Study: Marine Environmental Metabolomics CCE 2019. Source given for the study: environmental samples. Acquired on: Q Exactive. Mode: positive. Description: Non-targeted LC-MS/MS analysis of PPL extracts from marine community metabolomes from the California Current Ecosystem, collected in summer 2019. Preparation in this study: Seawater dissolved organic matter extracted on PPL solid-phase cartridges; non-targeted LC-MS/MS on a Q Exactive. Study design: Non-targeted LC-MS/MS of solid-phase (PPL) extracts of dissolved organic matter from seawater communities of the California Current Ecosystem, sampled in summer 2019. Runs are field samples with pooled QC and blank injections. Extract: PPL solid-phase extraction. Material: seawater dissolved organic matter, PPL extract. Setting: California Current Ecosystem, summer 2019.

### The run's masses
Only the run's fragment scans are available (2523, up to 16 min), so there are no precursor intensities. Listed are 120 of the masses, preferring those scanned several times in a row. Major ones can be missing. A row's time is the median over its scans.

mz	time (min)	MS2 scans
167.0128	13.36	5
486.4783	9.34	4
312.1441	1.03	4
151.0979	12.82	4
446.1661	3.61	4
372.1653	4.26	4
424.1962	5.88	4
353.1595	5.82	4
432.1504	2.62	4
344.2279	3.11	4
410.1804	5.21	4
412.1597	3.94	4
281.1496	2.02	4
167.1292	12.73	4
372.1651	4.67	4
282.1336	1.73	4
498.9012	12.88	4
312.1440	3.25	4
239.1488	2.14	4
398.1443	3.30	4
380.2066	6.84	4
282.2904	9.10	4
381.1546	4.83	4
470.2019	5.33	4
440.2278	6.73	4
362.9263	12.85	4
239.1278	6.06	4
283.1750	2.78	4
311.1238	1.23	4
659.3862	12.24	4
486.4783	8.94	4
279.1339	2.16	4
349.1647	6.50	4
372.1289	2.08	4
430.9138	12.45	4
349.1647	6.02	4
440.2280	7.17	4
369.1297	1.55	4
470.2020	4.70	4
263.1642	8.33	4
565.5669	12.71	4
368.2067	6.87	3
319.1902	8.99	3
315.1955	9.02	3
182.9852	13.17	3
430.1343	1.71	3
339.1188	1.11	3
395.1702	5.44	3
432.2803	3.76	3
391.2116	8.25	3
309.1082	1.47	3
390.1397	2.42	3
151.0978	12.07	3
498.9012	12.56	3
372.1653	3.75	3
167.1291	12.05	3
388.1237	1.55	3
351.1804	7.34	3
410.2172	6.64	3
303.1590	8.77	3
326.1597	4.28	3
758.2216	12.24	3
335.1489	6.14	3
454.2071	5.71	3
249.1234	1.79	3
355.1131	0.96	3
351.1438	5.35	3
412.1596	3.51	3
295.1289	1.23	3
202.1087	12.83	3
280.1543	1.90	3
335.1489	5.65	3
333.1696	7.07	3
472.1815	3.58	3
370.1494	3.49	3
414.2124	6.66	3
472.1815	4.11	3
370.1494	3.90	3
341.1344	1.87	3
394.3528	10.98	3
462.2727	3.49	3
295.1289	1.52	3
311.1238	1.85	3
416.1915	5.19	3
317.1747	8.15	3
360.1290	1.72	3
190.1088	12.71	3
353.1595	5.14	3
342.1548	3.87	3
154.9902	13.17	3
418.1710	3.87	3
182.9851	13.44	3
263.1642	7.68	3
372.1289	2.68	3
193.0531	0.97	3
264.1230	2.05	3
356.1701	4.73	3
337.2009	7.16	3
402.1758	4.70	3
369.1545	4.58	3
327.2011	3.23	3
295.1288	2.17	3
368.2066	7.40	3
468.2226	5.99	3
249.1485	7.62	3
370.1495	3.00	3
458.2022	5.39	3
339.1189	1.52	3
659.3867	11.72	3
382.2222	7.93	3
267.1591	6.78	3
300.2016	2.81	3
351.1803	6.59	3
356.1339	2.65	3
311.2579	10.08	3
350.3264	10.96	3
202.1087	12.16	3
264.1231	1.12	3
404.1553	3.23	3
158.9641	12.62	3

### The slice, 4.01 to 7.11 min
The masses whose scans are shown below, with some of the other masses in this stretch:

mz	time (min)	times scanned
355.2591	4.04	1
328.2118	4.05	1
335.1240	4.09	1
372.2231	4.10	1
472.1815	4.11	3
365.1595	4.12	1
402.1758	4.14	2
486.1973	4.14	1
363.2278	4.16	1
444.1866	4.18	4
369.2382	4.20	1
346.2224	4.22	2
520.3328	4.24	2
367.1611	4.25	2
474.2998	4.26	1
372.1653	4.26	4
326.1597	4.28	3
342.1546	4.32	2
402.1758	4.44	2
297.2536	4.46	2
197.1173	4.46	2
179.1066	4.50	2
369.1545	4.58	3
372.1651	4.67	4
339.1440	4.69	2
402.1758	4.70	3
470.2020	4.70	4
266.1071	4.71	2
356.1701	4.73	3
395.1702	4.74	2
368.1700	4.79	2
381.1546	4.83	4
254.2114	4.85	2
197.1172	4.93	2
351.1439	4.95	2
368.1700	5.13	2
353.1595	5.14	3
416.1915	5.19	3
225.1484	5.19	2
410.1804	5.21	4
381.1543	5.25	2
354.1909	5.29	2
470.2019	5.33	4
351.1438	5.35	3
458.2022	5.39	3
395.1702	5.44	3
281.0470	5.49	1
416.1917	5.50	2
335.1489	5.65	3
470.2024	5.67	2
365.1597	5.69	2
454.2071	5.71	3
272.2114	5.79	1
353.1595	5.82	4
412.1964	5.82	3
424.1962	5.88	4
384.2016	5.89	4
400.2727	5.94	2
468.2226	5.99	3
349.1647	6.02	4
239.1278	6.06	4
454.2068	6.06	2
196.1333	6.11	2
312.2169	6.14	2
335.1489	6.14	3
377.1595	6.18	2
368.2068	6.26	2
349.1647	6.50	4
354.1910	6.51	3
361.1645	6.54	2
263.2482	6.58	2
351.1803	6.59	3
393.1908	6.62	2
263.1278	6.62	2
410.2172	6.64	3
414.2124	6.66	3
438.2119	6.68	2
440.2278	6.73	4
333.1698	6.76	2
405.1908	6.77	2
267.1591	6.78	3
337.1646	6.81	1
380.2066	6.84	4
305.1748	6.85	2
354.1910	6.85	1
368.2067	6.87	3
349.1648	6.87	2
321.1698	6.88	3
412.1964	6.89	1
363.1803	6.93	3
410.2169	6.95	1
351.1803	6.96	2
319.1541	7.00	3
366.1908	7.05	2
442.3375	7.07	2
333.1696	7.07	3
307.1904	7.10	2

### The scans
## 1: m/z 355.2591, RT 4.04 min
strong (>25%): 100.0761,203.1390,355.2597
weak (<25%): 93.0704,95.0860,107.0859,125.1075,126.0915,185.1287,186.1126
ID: Ion C19H35N2O4+, likely [M+H]+ of C19H34N2O4; structure open. Confidence 0.77.
Assigned peaks: 355.2597 = C19H35N2O4+ precursor; 203.1390 = C9H19N2O3+; 186.1126 = C9H16NO3+; 185.1287 = C9H17N2O2+; 126.0915 = C7H12NO+; 125.1075 = C7H13N2+; 107.0859 = C8H11+; 100.0761 = C5H10NO+; 95.0860 = C7H11+; 93.0704 = C7H9+

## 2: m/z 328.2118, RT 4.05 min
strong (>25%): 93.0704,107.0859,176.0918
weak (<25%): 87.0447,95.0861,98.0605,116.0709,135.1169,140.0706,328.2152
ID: Ion formula probably C17H30NO5+. Confidence 0.89.
Assigned peaks: 328.2152 = C17H30NO5+ precursor; 176.0918 = C7H14NO4+; 140.0706 = C7H10NO2+; 135.1169 = C10H15+; 116.0709 = C5H10NO2+; 107.0859 = C8H11+; 98.0605 = C5H8NO+; 95.0861 = C7H11+; 93.0704 = C7H9+; 87.0447 = C4H7O2+

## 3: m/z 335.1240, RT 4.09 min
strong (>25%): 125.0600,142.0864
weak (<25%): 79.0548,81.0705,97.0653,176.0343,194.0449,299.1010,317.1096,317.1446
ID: Ion formula probably C16H19N2O6+. Confidence 0.80.
Assigned peaks: 194.0449 = C9H8NO4+; 176.0343 = C9H6NO3+; 142.0864 = C7H12NO2+; 125.0600 = C7H9O2+; 97.0653 = C6H9O+; 81.0705 = C6H9+; 79.0548 = C6H7+

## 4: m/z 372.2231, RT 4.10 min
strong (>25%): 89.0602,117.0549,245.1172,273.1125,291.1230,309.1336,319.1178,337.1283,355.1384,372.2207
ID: Small ions: 117.0549 C5H9O3+, 89.0602 C4H9O2+. Often a marker: 89.0602 (polyethylene glycol unit); isomers are possible.

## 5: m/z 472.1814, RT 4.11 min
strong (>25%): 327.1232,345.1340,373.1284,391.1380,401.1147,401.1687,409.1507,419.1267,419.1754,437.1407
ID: The ion is C21H30NO11+.

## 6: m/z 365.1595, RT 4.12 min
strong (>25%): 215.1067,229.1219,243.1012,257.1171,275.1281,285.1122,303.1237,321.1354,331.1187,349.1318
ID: Ion C19H25O7+, likely [M+H]+ of C19H24O7; structure open. Confidence 0.84.
Assigned peaks: 331.1187 = C18H19O6+; 321.1354 = C17H21O6+ loss of C2H4O; 303.1237 = C17H19O5+ loss of C2H6O2; 285.1122 = C17H17O4+; 275.1281 = C16H19O4+ loss of C3H6O3; 215.1067 = C14H15O2+

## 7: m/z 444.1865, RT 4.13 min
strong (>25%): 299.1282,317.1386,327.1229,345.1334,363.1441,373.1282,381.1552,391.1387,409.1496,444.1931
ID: Ion C20H30NO10+, likely [M+NH4]+ of C20H26O10; structure open.

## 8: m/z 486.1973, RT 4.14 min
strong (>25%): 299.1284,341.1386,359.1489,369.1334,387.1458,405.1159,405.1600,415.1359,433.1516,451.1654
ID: The ion is C22H32NO11+.

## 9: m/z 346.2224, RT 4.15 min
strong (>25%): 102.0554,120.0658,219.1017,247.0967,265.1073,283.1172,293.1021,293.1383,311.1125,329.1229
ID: Ion C17H32NO6+, likely [M+H]+ of C17H31NO6; structure open.

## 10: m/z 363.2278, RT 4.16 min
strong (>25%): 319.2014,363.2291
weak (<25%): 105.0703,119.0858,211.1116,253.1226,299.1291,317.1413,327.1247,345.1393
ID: Ion formula probably C20H31N2O4+. This scan alone may not settle the call.

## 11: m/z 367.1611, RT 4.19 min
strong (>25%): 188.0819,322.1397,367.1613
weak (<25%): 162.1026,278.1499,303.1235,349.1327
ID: Ion formula probably C16H23N4O6+.

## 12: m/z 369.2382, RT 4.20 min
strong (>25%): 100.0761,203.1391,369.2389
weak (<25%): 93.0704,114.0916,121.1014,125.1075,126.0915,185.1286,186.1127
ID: Ion formula probably C19H33N2O5+. Confidence 0.81.
Assigned peaks: 369.2389 = C19H33N2O5+ precursor; 203.1391 = C9H19N2O3+; 186.1127 = C9H16NO3+; 185.1286 = C9H17N2O2+; 126.0915 = C7H12NO+; 125.1075 = C7H13N2+; 114.0916 = C6H12NO+; 100.0761 = C5H10NO+; 93.0704 = C7H9+

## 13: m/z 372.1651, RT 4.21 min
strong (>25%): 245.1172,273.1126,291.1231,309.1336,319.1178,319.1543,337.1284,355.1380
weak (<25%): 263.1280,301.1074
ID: Ion C17H26NO8+, likely [M+NH4]+ of C17H22O8; structure open. Confidence 0.97.
Assigned peaks: 309.1336 = C16H21O6+ loss of CH5NO2; 301.1074 = C17H17O5+; 291.1231 = C16H19O5+; 273.1126 = C16H17O4+; 263.1280 = C15H19O4+; 245.1172 = C15H17O3+

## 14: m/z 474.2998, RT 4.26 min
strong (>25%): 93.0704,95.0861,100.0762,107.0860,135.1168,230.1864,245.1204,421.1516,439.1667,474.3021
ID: Small ions: 107.0860 C8H11+, 100.0762 C5H10NO+, 95.0861 C7H11+, 93.0704 C7H9+.

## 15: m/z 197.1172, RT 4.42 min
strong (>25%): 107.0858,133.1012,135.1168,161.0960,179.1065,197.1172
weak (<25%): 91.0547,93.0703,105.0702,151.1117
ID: Likely Loliolide, CC1(C)CC(O)CC2(C)OC(=O)C=C12 or a close isomer (C11H16O3, [M+H]+). Confidence 0.81. Likely class: Benzofurans.
Ranked candidates for C11H16O3 [M+H]+: Loliolide, CC1(C)CC(O)CC2(C)OC(=O)C=C12 0.50; not listed 0.50
Assigned peaks: 197.1172 = C11H17O3+ precursor; 179.1065 = C11H15O2+ loss of H2O; 161.0960 = C11H13O+ loss of 2 H2O; 151.1117 = C10H15O+ loss of CH2O2; 135.1168 = C10H15+ loss of CH2O3; 107.0858 = C8H11+ loss of C3H6O3; 105.0702 = C8H9+ loss of C3H8O3; 93.0703 = C7H9+; 91.0547 = C7H7+

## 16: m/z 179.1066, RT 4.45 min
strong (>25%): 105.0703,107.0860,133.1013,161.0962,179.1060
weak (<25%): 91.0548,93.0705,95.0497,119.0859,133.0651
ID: Comes out with scan 15, and the two masses fit one molecule, C11H16O3, as [M+H]+ there and [M+H-H2O]+ here. That would make the ion C11H15O2+.
Ranked candidates: Loliolide, CC1(C)CC(O)CC2(C)OC(=O)C=C12 as [M+H-H2O]+ 0.19; 4a,7-dimethyl-6,8a-dihydro-5H-chromen-2-one, CC1=CC2OC(=O)C=CC2(C)CC1 as [M+H]+ 0.04; not listed 0.77
Assigned peaks: 179.1060 = C11H15O2+ precursor; 161.0962 = C11H13O+ loss of H2O; 133.0651 = C9H9O+ loss of C2H6O; 119.0859 = C9H11+ loss of C2H4O2; 107.0860 = C8H11+ loss of C3H4O2; 105.0703 = C8H9+ loss of C3H6O2; 95.0497 = C6H7O+ loss of C5H8O; 93.0705 = C7H9+ loss of C4H6O2; 91.0548 = C7H7+ loss of C4H8O2

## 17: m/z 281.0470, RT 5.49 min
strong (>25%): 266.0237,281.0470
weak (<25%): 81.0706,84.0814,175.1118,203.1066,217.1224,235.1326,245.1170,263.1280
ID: Small ions: 81.0706 C6H9+.

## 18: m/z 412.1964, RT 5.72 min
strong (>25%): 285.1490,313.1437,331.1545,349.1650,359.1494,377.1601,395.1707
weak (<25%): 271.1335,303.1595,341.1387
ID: Ion C20H30NO8+, likely [M+NH4]+ of C20H26O8; structure open. Confidence 0.99.
Assigned peaks: 395.1707 = C20H27O8+ loss of NH3; 377.1601 = C20H25O7+ loss of H2O + NH3; 359.1494 = C20H23O6+ loss of 2 H2O + NH3; 349.1650 = C19H25O6+ loss of CH5NO2; 341.1387 = C20H21O5+; 331.1545 = C19H23O5+; 313.1437 = C19H21O4+; 303.1595 = C18H23O4+; 285.1490 = C18H21O3+; 271.1335 = C17H19O3+

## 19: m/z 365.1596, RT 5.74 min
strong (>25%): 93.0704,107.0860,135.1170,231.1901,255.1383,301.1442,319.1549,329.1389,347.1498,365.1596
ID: Ion C19H25O7+, likely [M+H]+ of C19H24O7; structure open. Confidence 0.92.
Assigned peaks: 365.1596 = C19H25O7+ precursor; 347.1498 = C19H23O6+ loss of H2O; 329.1389 = C19H21O5+ loss of 2 H2O; 319.1549 = C18H23O5+ loss of CH2O2; 301.1442 = C18H21O4+ loss of CH2O2 + H2O; 255.1383 = C17H19O2+; 135.1170 = C10H15+; 107.0860 = C8H11+; 93.0704 = C7H9+

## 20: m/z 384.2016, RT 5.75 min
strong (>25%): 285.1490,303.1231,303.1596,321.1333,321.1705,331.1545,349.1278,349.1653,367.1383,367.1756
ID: Ion C19H30NO7+, likely [M+NH4]+ of C19H26O7; structure open. Confidence 0.98.
Assigned peaks: 367.1756 = C19H27O7+ loss of NH3; 349.1653 = C19H25O6+ loss of H2O + NH3; 331.1545 = C19H23O5+ loss of 2 H2O + NH3; 321.1705 = C18H25O5+ loss of CH5NO2; 303.1596 = C18H23O4+; 303.1231 = C17H19O5+; 285.1490 = C18H21O3+

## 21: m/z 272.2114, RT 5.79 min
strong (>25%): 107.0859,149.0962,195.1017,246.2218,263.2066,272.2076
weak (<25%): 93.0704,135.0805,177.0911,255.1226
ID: Small ions: 107.0859 C8H11+, 93.0704 C7H9+.

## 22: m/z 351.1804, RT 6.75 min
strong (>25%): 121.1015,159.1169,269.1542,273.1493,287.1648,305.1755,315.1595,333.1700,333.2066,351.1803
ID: The ion is C19H27O6+. Confidence 1.00.
Assigned peaks: 351.1803 = C19H27O6+ precursor; 333.1700 = C19H25O5+ loss of H2O; 315.1595 = C19H23O4+ loss of 2 H2O; 305.1755 = C18H25O4+ loss of CH2O2; 287.1648 = C18H23O3+ loss of CH2O2 + H2O; 273.1493 = C17H21O3+ loss of C2H6O3; 269.1542 = C18H21O2+; 159.1169 = C12H15+

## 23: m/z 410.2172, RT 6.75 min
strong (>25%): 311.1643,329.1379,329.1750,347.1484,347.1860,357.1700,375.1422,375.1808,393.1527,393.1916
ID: Ion C21H32NO7+, likely [M+NH4]+ of C21H28O7; structure open. Confidence 0.96.
Assigned peaks: 393.1916 = C21H29O7+ loss of NH3; 375.1808 = C21H27O6+ loss of H2O + NH3; 357.1700 = C21H25O5+ loss of 2 H2O + NH3; 347.1860 = C20H27O5+ loss of CH5NO2; 329.1750 = C20H25O4+

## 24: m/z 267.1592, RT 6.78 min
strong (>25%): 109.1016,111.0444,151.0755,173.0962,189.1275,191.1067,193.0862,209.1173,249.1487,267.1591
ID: Ion C15H23O4+, likely [M+H]+ of C15H22O4; structure open. Confidence 0.79.
Assigned peaks: 267.1591 = C15H23O4+ precursor; 249.1487 = C15H21O3+ loss of H2O; 209.1173 = C12H17O3+ loss of C3H6O; 193.0862 = C11H13O3+ loss of C4H10O; 191.1067 = C12H15O2+ loss of C3H8O2; 189.1275 = C13H17O+ loss of C2H6O3; 173.0962 = C12H13O+; 151.0755 = C9H11O2+; 111.0444 = C6H7O2+; 109.1016 = C8H13+

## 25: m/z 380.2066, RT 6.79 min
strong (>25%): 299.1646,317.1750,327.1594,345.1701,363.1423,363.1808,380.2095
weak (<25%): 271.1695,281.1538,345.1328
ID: Ion C20H30NO6+, likely [M+NH4]+ of C20H26O6; structure open. Confidence 0.97.
Assigned peaks: 380.2095 = C20H30NO6+ precursor; 363.1808 = C20H27O6+ loss of NH3; 345.1701 = C20H25O5+ loss of H2O + NH3; 327.1594 = C20H23O4+ loss of 2 H2O + NH3; 317.1750 = C19H25O4+ loss of CH5NO2; 299.1646 = C19H23O3+; 281.1538 = C19H21O2+; 271.1695 = C18H23O2+

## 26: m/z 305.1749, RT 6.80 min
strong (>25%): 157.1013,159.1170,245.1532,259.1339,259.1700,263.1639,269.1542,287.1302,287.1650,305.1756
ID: The ion is C18H25O4+. Confidence 1.00.
Assigned peaks: 305.1756 = C18H25O4+ precursor; 287.1650 = C18H23O3+ loss of H2O; 269.1542 = C18H21O2+ loss of 2 H2O; 259.1700 = C17H23O2+ loss of CH2O2; 259.1339 = C16H19O3+ loss of C2H6O; 159.1170 = C12H15+; 157.1013 = C12H13+

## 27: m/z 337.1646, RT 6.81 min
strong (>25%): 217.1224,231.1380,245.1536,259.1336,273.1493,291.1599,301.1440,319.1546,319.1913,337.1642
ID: Ion C18H25O6+, likely [M+H]+ of C18H24O6; structure open. Confidence 0.97.
Assigned peaks: 337.1642 = C18H25O6+ precursor; 319.1546 = C18H23O5+ loss of H2O; 301.1440 = C18H21O4+ loss of 2 H2O; 291.1599 = C17H23O4+ loss of CH2O2; 273.1493 = C17H21O3+ loss of CH2O2 + H2O; 259.1336 = C16H19O3+ loss of C2H6O3; 245.1536 = C16H21O2+ loss of C2H4O4; 231.1380 = C15H19O2+; 217.1224 = C14H17O2+

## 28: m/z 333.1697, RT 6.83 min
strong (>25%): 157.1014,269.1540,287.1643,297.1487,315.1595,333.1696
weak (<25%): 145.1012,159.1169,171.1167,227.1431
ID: The ion is C19H25O5+. Confidence 1.00.
Assigned peaks: 333.1696 = C19H25O5+ precursor; 315.1595 = C19H23O4+ loss of H2O; 297.1487 = C19H21O3+ loss of 2 H2O; 287.1643 = C18H23O3+ loss of CH2O2; 269.1540 = C18H21O2+ loss of CH2O2 + H2O; 227.1431 = C16H19O+; 171.1167 = C13H15+; 159.1169 = C12H15+; 157.1014 = C12H13+

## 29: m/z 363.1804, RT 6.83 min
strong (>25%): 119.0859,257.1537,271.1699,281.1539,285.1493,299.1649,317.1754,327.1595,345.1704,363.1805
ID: The ion is C20H27O6+. Confidence 1.00.
Assigned peaks: 363.1805 = C20H27O6+ precursor; 345.1704 = C20H25O5+ loss of H2O; 327.1595 = C20H23O4+ loss of 2 H2O; 317.1754 = C19H25O4+ loss of CH2O2; 299.1649 = C19H23O3+ loss of CH2O2 + H2O; 285.1493 = C18H21O3+ loss of C2H6O3; 281.1539 = C19H21O2+; 271.1699 = C18H23O2+ loss of C2H4O4; 257.1537 = C17H21O2+; 119.0859 = C9H11+

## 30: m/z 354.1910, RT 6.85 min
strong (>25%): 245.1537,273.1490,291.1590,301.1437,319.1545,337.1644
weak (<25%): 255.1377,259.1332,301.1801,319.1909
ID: Ion C18H28NO6+, likely [M+NH4]+ of C18H24O6; structure open. Confidence 0.98.
Assigned peaks: 319.1545 = C18H23O5+ loss of H2O + NH3; 301.1437 = C18H21O4+ loss of 2 H2O + NH3; 273.1490 = C17H21O3+; 259.1332 = C16H19O3+; 245.1537 = C16H21O2+

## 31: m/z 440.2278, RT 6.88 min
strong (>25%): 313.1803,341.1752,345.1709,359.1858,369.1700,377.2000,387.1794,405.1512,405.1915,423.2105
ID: Ion C22H34NO8+, likely [M+NH4]+ of C22H30O8; structure open. Confidence 0.98.
Assigned peaks: 405.1915 = C22H29O7+ loss of H2O + NH3; 369.1700 = C22H25O5+; 359.1858 = C21H27O5+; 345.1709 = C20H25O5+; 341.1752 = C21H25O4+; 313.1803 = C20H25O3+

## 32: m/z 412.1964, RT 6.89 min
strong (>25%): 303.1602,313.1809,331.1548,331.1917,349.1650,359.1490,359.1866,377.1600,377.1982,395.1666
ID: Ion C20H30NO8+, likely [M+NH4]+ of C20H26O8; structure open. Confidence 0.98.
Assigned peaks: 377.1600 = C20H25O7+ loss of H2O + NH3; 349.1650 = C19H25O6+ loss of CH5NO2; 331.1548 = C19H23O5+; 303.1602 = C18H23O4+

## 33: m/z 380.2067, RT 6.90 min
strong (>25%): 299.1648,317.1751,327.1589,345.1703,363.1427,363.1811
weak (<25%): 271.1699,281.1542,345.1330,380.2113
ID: Ion C20H30NO6+, likely [M+NH4]+ of C20H26O6; structure open. Confidence 0.98.
Assigned peaks: 380.2113 = C20H30NO6+ precursor; 363.1811 = C20H27O6+ loss of NH3; 345.1703 = C20H25O5+ loss of H2O + NH3; 317.1751 = C19H25O4+ loss of CH5NO2; 299.1648 = C19H23O3+; 281.1542 = C19H21O2+; 271.1699 = C18H23O2+

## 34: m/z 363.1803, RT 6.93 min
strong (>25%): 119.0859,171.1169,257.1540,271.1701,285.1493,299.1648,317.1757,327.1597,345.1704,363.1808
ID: The ion is C20H27O6+. Confidence 1.00.
Assigned peaks: 363.1808 = C20H27O6+ precursor; 345.1704 = C20H25O5+ loss of H2O; 327.1597 = C20H23O4+ loss of 2 H2O; 317.1757 = C19H25O4+ loss of CH2O2; 299.1648 = C19H23O3+ loss of CH2O2 + H2O; 285.1493 = C18H21O3+ loss of C2H6O3; 271.1701 = C18H23O2+ loss of C2H4O4; 257.1540 = C17H21O2+; 171.1169 = C13H15+; 119.0859 = C9H11+

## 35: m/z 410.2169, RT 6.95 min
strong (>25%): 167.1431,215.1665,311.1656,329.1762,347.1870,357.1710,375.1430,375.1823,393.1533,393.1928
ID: Ion C21H32NO7+, likely [M+NH4]+ of C21H28O7; structure open. Confidence 0.94.
Assigned peaks: 393.1928 = C21H29O7+ loss of NH3; 375.1823 = C21H27O6+ loss of H2O + NH3; 357.1710 = C21H25O5+ loss of 2 H2O + NH3; 347.1870 = C20H27O5+ loss of CH5NO2; 329.1762 = C20H25O4+; 311.1656 = C20H23O3+; 167.1431 = C11H19O+

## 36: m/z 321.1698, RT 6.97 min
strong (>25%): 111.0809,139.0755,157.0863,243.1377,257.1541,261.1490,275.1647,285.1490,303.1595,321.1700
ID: The ion is C18H25O5+. Confidence 1.00.
Assigned peaks: 321.1700 = C18H25O5+ precursor; 303.1595 = C18H23O4+ loss of H2O; 285.1490 = C18H21O3+ loss of 2 H2O; 275.1647 = C17H23O3+ loss of CH2O2; 261.1490 = C16H21O3+ loss of C2H4O2; 257.1541 = C17H21O2+ loss of CH2O2 + H2O; 157.0863 = C8H13O3+; 139.0755 = C8H11O2+; 111.0809 = C7H11O+

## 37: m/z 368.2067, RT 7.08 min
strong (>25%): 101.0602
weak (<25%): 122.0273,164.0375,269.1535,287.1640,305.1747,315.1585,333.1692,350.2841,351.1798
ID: Ion C19H30NO6+, likely [M+NH4]+ of C19H26O6; structure open. Confidence 0.95.
Assigned peaks: 101.0602 = C5H9O2+

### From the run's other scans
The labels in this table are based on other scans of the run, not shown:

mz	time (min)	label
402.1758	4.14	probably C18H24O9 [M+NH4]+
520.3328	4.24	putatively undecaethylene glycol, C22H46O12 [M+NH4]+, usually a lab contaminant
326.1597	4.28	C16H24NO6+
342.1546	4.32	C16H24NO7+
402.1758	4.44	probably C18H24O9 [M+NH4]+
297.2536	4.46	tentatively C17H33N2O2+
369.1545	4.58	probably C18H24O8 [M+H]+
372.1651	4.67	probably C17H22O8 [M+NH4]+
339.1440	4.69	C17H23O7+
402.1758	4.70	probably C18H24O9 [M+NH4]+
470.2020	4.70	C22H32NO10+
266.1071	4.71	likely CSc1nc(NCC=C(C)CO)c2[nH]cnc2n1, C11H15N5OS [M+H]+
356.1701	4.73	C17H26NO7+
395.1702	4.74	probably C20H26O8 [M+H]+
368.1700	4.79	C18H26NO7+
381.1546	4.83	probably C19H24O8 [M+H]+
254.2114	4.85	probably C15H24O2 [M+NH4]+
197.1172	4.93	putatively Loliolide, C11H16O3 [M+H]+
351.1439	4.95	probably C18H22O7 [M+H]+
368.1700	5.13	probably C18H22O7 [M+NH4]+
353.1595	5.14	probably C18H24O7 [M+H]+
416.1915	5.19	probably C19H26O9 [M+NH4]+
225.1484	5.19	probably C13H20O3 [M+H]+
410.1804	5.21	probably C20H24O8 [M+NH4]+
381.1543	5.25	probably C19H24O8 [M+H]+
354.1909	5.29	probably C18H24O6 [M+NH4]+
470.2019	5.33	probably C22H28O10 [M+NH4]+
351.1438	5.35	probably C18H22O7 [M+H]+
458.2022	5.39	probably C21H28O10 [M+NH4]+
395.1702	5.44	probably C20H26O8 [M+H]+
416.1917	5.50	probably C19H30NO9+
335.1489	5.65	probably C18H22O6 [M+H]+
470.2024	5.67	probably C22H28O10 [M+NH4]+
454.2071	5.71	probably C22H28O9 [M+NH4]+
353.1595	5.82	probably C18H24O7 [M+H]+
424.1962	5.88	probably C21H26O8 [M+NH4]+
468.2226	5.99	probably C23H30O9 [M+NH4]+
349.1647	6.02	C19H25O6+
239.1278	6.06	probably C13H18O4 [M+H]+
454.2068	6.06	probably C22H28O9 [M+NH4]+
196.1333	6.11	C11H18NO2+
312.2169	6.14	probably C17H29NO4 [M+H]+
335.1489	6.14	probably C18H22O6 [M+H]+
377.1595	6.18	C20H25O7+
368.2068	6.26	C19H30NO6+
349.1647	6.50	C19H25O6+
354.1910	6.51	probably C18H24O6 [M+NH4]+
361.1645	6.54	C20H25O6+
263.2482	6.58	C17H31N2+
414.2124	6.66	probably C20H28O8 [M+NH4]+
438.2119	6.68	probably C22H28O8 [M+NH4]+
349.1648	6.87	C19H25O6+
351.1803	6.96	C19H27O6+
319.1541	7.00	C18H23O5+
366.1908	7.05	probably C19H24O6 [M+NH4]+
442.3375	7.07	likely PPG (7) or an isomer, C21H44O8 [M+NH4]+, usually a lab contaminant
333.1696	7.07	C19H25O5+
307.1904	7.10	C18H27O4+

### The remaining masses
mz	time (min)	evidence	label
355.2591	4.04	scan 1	probably C19H34N2O4 [M+H]+
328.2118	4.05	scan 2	tentatively C17H30NO5+
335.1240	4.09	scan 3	tentatively C16H19N2O6+
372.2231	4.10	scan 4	unlabelled
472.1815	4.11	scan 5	probably C21H30NO11+
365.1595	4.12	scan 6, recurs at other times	probably C19H24O7 [M+H]+ (perhaps background, or a peak's tail)
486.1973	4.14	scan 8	probably C22H32NO11+
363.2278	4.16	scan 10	tentatively C20H31N2O4+
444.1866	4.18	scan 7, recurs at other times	probably C20H26O10 [M+NH4]+ (perhaps background, or a peak's tail)
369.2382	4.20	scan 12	tentatively C19H33N2O5+
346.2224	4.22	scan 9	probably C17H31NO6 [M+H]+
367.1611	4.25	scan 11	tentatively C16H23N4O6+
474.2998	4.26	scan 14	unlabelled
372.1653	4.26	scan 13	probably C17H22O8 [M+NH4]+
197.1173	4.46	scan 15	likely Loliolide or an isomer, C11H16O3 [M+H]+
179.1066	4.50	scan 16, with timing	probably [M+H-H2O]+ of the molecule that gives 197.1173 (likely Loliolide or an isomer)
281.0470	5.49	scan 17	unlabelled
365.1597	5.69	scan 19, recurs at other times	probably C19H24O7 [M+H]+ (perhaps background, or a peak's tail)
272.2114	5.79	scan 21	unlabelled
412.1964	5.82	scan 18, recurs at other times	probably C20H26O8 [M+NH4]+ (perhaps background, or a peak's tail)
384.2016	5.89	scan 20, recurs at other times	probably C19H26O7 [M+NH4]+ (perhaps background, or a peak's tail)
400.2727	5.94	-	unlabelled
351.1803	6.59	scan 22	C19H27O6+
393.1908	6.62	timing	probably [M+H]+ of the molecule that gives 410.2172 (C21H28O7)
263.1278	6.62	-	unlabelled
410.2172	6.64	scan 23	probably C21H28O7 [M+NH4]+
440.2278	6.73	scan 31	probably C22H30O8 [M+NH4]+
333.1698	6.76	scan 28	C19H25O5+
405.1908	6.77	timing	probably [M+H-H2O]+ of the molecule that gives 440.2278 (C22H30O8)
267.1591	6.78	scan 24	probably C15H22O4 [M+H]+
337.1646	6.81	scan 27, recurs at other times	probably C18H24O6 [M+H]+ (perhaps background, or a peak's tail)
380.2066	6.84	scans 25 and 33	probably C20H26O6 [M+NH4]+
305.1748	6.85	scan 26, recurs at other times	C18H25O4+ (perhaps background, or a peak's tail)
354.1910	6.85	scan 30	probably C18H24O6 [M+NH4]+
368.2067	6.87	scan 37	probably C19H26O6 [M+NH4]+
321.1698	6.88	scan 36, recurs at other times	C18H25O5+ (perhaps background, or a peak's tail)
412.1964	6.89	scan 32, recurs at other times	probably C20H26O8 [M+NH4]+ (perhaps background, or a peak's tail)
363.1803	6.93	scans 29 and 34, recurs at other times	C20H27O6+ (perhaps background, or a peak's tail)
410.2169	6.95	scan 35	probably C21H28O7 [M+NH4]+

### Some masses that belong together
- At 4.46 min, 2 masses probably come from one molecule, likely Loliolide or an isomer (C11H16O3): 197.1173 [M+H]+ and 179.1066 [M+H-H2O]+.
- At 6.64 min, 2 masses probably come from one molecule, C21H28O7: 410.2172 [M+NH4]+ and 393.1908 [M+H]+.
- At 6.73 min, 2 masses probably come from one molecule, C22H30O8: 440.2278 [M+NH4]+ and 405.1908 [M+H-H2O]+.